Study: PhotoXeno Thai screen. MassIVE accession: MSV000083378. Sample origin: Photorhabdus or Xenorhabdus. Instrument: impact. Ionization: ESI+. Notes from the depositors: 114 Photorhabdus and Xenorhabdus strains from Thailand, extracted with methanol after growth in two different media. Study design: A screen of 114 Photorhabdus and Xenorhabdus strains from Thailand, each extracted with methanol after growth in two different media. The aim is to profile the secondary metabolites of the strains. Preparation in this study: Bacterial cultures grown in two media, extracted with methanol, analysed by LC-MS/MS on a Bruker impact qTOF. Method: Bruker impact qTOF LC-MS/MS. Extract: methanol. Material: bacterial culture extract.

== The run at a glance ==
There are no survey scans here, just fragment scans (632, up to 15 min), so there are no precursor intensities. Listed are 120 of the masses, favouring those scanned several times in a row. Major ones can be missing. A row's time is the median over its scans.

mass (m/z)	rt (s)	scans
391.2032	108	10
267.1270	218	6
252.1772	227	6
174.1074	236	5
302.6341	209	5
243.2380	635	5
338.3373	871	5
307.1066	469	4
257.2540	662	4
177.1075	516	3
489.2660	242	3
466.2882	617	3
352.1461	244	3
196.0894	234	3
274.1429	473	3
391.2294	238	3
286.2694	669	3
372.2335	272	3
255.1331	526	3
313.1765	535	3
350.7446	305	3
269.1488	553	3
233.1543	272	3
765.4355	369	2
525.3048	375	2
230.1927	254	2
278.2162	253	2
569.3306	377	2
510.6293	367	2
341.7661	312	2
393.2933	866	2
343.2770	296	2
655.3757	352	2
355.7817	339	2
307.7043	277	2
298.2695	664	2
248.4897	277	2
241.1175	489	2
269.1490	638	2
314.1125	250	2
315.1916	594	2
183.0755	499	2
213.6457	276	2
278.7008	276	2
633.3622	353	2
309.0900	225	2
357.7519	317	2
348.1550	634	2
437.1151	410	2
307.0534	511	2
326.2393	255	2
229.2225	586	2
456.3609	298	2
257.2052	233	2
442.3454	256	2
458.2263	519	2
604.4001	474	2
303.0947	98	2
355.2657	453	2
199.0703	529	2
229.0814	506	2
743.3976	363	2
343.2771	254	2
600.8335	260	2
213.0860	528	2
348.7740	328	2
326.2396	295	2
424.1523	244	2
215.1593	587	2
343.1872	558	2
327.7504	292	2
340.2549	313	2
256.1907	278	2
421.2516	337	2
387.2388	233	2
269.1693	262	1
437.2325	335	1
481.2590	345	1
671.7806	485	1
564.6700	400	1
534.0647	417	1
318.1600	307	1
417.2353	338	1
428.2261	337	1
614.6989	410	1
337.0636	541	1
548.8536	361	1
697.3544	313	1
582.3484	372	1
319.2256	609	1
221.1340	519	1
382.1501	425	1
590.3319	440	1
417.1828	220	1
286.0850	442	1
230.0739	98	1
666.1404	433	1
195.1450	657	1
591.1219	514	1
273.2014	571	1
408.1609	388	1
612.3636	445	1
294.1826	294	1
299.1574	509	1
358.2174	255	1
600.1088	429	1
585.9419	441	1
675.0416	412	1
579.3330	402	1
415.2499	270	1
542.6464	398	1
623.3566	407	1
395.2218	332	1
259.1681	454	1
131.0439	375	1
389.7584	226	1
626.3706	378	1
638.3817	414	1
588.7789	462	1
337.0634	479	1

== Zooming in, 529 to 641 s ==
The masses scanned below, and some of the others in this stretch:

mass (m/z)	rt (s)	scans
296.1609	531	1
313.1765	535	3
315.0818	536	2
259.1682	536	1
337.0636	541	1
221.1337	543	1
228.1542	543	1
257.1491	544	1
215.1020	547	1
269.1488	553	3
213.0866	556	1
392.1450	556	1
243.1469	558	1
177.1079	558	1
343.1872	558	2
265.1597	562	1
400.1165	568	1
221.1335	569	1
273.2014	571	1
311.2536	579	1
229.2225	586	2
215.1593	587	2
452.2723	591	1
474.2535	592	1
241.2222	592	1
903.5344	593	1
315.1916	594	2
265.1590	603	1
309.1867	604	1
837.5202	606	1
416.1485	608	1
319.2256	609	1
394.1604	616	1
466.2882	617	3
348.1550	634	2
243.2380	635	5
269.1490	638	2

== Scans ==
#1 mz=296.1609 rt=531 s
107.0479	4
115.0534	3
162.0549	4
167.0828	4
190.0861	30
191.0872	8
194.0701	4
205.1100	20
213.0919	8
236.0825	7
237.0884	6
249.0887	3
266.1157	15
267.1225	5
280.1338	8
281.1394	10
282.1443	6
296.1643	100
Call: Mass differences fit C3H9N to 237.0884. Tentative formulas, best first: C19H22NO2+ 0.68. If right, neutral C19H21NO2, [M+H]+. Assuming C19H22NO2+: fragments: 266.1157 C17H16NO2+, 190.0861 C11H12NO2+.

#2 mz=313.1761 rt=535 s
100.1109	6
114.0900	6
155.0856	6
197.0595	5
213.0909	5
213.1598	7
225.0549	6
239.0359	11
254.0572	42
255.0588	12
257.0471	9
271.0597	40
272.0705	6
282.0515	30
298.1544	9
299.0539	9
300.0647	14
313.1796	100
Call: Best ion formula, uncertain: C18H26NaO3+. This ion alone may not settle the call. Much of the strong signal is not assigned to this ion.

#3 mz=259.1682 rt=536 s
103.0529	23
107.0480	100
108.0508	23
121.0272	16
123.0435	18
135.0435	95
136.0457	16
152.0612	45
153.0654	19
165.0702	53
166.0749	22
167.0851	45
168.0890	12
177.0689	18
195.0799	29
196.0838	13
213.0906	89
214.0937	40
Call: Fragments: 135.0435 C8H7O2+, 107.0480 C7H7O+, 103.0529 C8H7+. Ion formula C17H23O2+; adduct and structure open. Much of the strong signal is not assigned to this ion.

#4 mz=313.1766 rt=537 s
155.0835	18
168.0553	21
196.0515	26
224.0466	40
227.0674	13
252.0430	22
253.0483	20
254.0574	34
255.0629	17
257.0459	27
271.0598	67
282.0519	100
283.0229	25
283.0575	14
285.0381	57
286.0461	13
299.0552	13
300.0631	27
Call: Best ion formula, uncertain: C18H26NaO3+. This ion alone may not settle the call. Much of the strong signal is not assigned to this ion.

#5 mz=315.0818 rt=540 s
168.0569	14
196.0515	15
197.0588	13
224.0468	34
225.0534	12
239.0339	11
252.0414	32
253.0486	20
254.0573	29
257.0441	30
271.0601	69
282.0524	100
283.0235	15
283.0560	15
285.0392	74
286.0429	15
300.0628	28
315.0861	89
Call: Fragment formulas: 285.0392 C15H9O6+, 271.0601 C15H11O5+, 257.0441 C14H9O5+, 253.0486 C15H9O4+. C17H15O6+; most likely C17H14O6 as [M+H]+. No structure assigned.

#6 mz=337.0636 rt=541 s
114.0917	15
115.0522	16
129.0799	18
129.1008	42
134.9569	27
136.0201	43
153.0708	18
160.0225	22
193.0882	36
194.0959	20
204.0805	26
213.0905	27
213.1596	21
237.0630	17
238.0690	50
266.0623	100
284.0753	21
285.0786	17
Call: Comes out with scan 5, and the two masses fit one molecule, C17H14O6, as [M+H]+ there and [M+Na]+ here. From this scan alone: Tentative formulas, best first: C15H14FN2O4S+ 0.30.

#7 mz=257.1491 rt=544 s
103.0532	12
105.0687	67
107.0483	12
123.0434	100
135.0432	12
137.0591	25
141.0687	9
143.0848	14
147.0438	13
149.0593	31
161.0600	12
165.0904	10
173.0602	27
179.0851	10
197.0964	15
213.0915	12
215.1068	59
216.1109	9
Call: Tentative formulas, best first: C17H21O2+ 0.36.

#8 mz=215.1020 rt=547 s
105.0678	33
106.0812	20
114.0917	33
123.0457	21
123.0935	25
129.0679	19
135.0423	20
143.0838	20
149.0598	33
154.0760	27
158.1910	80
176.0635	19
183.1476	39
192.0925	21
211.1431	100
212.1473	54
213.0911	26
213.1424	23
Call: Unknown.

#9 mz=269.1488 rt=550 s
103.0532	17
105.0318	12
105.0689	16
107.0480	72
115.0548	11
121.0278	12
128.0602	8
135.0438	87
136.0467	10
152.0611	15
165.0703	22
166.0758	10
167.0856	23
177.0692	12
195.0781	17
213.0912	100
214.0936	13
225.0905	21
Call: Best ion formula, uncertain: C18H21O2+. A better scan would help confirm this.

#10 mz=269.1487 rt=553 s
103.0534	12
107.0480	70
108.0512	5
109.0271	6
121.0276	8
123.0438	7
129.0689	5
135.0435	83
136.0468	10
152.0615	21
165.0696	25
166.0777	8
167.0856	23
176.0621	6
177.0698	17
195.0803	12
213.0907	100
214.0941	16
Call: Best ion formula, uncertain: C18H21O2+. A better scan would help confirm this.

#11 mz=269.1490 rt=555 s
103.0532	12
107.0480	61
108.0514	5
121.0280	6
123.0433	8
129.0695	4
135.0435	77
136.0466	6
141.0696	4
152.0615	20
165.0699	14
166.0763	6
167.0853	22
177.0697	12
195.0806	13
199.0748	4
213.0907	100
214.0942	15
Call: Best ion formula, uncertain: C18H21O2+. A better scan would help confirm this.

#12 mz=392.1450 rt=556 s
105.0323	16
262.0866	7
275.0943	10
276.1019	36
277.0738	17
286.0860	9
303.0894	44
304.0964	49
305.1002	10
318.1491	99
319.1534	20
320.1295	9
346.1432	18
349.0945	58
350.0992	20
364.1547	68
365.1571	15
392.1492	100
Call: Mass differences fit CH2O2 to 346.1432. Fragments: 364.1547 C22H22NO4+, 318.1491 C21H20NO2+, 304.0964 C19H14NO3+, 276.1019 C18H14NO2+. Best ion formula, uncertain: C23H22NO5+.

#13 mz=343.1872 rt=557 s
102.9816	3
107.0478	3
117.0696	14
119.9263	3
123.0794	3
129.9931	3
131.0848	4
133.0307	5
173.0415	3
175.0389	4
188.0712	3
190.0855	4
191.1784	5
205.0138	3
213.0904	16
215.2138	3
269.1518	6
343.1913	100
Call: Assigned product ions: 269.1518 C18H21O2+, 213.0904 C14H13O2+, 117.0696 C9H9+. Best ion formula, uncertain: C21H27O4+.

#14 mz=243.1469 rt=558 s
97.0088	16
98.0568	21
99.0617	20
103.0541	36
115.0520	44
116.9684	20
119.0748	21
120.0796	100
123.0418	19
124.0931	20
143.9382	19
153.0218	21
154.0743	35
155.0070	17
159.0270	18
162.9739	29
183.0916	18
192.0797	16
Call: Ion formula C15H19N2O+; adduct and structure open. A better scan would help confirm this. Much of the strong signal is not assigned to this ion.

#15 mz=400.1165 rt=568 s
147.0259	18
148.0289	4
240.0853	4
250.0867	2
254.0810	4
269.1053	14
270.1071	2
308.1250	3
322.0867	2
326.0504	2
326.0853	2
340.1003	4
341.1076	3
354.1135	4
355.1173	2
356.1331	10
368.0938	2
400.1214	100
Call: Mass differences fit CH4O to 368.0938, CH2O2 to 354.1135. Tentative formulas, best first: C21H22NO5S+ 0.33.

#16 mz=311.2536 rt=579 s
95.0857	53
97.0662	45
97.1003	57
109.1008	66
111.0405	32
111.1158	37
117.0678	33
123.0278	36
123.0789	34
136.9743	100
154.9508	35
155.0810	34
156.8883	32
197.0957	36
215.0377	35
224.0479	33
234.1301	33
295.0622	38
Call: Best ion formula, uncertain: C19H35O3+. A better scan would help confirm this. Much of the strong signal is not assigned to this ion.

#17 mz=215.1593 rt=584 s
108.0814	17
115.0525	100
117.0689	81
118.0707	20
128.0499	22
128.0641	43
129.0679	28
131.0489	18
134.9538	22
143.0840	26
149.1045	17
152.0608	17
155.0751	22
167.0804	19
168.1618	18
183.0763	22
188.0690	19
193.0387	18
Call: No confident match or formula.

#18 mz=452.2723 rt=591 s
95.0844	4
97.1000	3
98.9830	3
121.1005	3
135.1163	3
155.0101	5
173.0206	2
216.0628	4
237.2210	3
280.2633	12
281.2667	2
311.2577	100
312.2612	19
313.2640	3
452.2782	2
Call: Assigned product ions: 311.2577 C19H35O3+, 280.2633 C18H34NO+, 95.0844 C7H11+. Lipid: LPE 16:1 (C21H42NO7P, [M+H]+). Double-bond position and branching are not determined.

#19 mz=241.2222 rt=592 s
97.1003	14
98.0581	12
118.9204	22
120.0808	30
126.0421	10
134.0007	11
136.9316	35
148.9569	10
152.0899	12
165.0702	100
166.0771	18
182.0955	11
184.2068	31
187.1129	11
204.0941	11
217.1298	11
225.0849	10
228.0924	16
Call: Unassigned.

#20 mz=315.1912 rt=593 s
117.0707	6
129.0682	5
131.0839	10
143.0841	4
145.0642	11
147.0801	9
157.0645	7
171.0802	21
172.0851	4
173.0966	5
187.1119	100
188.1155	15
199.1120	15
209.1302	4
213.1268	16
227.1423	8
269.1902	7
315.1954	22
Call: Fragments: 213.1268 C15H17O+, 199.1120 C14H15O+, 187.1119 C13H15O+, 171.0802 C12H11O+. [M+H]+ of C20H26O3; best candidate, uncertain: CC(C)c1ccc2c(c1)C(=O)CC1C(C)(C(=O)O)CCCC21C. Likely class: Prenol lipids.
Ranked candidates for C20H26O3 [M+H]+: CC(C)c1ccc2c(c1)C(=O)CC1C(C)(C(=O)O)CCCC21C 0.66 | CC(C)c1ccc2c(c1)C(=O)CC1C(C)(C)CCCC21C(=O)O 0.06 | CC(C)c1ccc2c(c1)C(=O)CC1C(C)(OC=O)CCCC21C 0.05 | CC(C)c1ccc2c(c1)CC(=O)C1C(C)(C(=O)O)CCCC21C 0.04 | CC(C)c1ccc2c(c1)C(=O)CC1(C)C(C(=O)O)CCCC21C 0.04 | none of these 0.15

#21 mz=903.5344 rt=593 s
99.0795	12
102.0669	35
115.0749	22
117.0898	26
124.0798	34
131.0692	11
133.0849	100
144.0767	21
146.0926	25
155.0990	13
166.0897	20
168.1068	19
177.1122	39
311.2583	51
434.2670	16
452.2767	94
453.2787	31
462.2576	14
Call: Appears at about the same time as scan 18, and the two masses fit one molecule, C21H42NO7P, as [M+H]+ there and [2M+H]+ here. Tentatively the lipid LPE 16:1 (C21H42NO7P, [2M+H]+). This ion alone may not settle the call.

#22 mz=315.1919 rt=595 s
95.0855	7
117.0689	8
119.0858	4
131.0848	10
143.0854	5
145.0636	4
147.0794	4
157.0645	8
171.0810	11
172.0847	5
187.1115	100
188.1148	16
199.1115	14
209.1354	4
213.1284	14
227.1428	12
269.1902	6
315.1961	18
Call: Fragment formulas: 227.1428 C16H19O+, 213.1284 C15H17O+, 199.1115 C14H15O+, 187.1115 C13H15O+. [M+H]+ of C20H26O3; best candidate, uncertain: CC(C)c1ccc2c(c1)C(=O)CC1C(C)(C(=O)O)CCCC21C. Likely class: Prenol lipids.
Ranked candidates for C20H26O3 [M+H]+: CC(C)c1ccc2c(c1)C(=O)CC1C(C)(C(=O)O)CCCC21C 0.65 | CC(C)c1ccc2c(c1)C(=O)CC1C(C)(C)CCCC21C(=O)O 0.06 | CC(C)c1ccc2c(c1)C(=O)CC1C(C)(OC=O)CCCC21C 0.05 | CC(C)c1ccc2c(c1)CC(=O)C1C(C)(C(=O)O)CCCC21C 0.04 | CC(C)c1ccc2c(c1)C(=O)CC1(C)C(C(=O)O)CCCC21C 0.04 | none of these 0.16

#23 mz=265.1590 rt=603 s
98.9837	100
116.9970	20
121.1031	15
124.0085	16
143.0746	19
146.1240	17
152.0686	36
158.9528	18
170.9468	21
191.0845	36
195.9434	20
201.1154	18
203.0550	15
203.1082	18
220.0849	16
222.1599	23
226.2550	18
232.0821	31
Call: Best ion formula, uncertain: C14H26NaOS+. This ion alone may not settle the call. Much of the strong signal is not assigned to this ion.

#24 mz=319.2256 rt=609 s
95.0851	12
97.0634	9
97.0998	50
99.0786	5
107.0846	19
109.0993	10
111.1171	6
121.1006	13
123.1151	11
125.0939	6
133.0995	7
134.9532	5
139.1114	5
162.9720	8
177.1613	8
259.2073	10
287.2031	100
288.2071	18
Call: Mass differences fit C2H4O2 to 259.2073. By mass alone: 111.1171 C8H15+, 97.0998 C7H13+. Tentative formulas, best first: C17H35O3S+ 0.37.

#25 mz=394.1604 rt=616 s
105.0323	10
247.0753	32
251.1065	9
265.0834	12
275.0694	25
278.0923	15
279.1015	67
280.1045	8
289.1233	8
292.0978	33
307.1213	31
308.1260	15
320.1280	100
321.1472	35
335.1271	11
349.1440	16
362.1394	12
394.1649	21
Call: Tentative formulas, best first: C23H24NO5+ 0.51.

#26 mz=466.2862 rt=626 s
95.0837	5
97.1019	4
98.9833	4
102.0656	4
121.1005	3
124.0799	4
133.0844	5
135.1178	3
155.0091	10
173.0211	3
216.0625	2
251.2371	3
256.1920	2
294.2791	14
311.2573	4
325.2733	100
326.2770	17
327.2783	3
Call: Fragment formulas: 325.2733 C20H37O3+, 294.2791 C19H36NO+, 155.0091 C3H8O5P+. Tentatively the lipid LPE 17:1 (C22H44NO7P, [M+H]+).

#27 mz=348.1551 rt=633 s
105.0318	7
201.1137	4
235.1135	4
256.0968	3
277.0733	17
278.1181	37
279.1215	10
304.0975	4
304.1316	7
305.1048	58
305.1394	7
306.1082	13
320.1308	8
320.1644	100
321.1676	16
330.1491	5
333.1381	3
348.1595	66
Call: Tentative formulas, best first: C22H22NO3+ 0.41.

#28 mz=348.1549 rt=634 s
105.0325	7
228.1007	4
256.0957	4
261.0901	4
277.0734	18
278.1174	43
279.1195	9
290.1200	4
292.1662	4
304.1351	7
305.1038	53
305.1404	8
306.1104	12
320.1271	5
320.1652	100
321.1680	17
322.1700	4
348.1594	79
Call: Mass differences fit C3H6 to 306.1104. Tentative formulas, best first: C19H23FNO4+ 0.09.

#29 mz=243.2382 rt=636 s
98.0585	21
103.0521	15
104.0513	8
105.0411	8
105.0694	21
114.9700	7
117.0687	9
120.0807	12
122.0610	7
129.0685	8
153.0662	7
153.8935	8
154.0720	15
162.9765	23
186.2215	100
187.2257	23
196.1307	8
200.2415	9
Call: No confident match or formula.

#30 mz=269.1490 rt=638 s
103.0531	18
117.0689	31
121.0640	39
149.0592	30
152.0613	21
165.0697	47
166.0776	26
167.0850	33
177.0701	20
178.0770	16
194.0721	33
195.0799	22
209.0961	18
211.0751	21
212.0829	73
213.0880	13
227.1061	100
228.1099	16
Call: Tentative formulas, best first: C18H21O2+ 0.45.

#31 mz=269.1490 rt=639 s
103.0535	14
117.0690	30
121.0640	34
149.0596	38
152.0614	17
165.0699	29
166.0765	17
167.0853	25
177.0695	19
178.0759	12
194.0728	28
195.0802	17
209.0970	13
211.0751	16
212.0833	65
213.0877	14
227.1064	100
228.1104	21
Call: Tentative formulas, best first: C18H21O2+ 0.47.

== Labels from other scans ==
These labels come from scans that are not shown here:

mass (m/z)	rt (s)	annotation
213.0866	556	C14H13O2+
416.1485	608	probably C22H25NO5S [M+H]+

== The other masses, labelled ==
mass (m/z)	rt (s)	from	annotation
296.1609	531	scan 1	unlabelled
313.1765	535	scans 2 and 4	tentatively C18H26NaO3+ (the spectrum may be mixed)
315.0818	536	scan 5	probably C17H14O6 [M+H]+
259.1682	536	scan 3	probably C17H23O2+ (the spectrum may be mixed)
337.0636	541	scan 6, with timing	probably [M+Na]+ of the molecule that gives 315.0818 (C17H14O6)
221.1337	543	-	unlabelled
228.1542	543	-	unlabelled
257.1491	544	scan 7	unlabelled
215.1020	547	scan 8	unlabelled
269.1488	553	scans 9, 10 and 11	tentatively C18H21O2+
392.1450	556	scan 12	tentatively C23H22NO5+
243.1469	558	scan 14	probably C15H19N2O+ (the spectrum may be mixed)
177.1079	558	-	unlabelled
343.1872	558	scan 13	tentatively C21H27O4+
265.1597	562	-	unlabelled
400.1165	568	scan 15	unlabelled
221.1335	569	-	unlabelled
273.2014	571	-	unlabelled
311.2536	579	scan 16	tentatively C19H35O3+ (the spectrum may be mixed)
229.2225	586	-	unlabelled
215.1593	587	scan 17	unlabelled
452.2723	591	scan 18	LPE 16:1, C21H42NO7P [M+H]+
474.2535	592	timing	probably [M+Na]+ of the molecule that gives 452.2723 (LPE 16:1)
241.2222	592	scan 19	unlabelled
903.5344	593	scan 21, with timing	probably [2M+H]+ of the molecule that gives 452.2723 (LPE 16:1)
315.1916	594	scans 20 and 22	tentatively CC(C)c1ccc2c(c1)C(=O)CC1C(C)(C(=O)O)CCCC21C, C20H26O3 [M+H]+
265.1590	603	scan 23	tentatively C14H26NaOS+ (the spectrum may be mixed)
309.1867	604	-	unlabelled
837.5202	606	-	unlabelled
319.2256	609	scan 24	unlabelled
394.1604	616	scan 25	unlabelled
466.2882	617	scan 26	tentatively LPE 17:1, C22H44NO7P [M+H]+
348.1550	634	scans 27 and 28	unlabelled
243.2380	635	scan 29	unlabelled
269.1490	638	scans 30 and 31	unlabelled

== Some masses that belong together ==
- At 536 s, 2 masses probably come from one molecule, C17H14O6: 315.0818 [M+H]+ and 337.0636 [M+Na]+.
- At 591 s, 3 masses probably come from one molecule, LPE 16:1 (C21H42NO7P): 452.2723 [M+H]+, 474.2535 [M+Na]+ and 903.5344 [2M+H]+.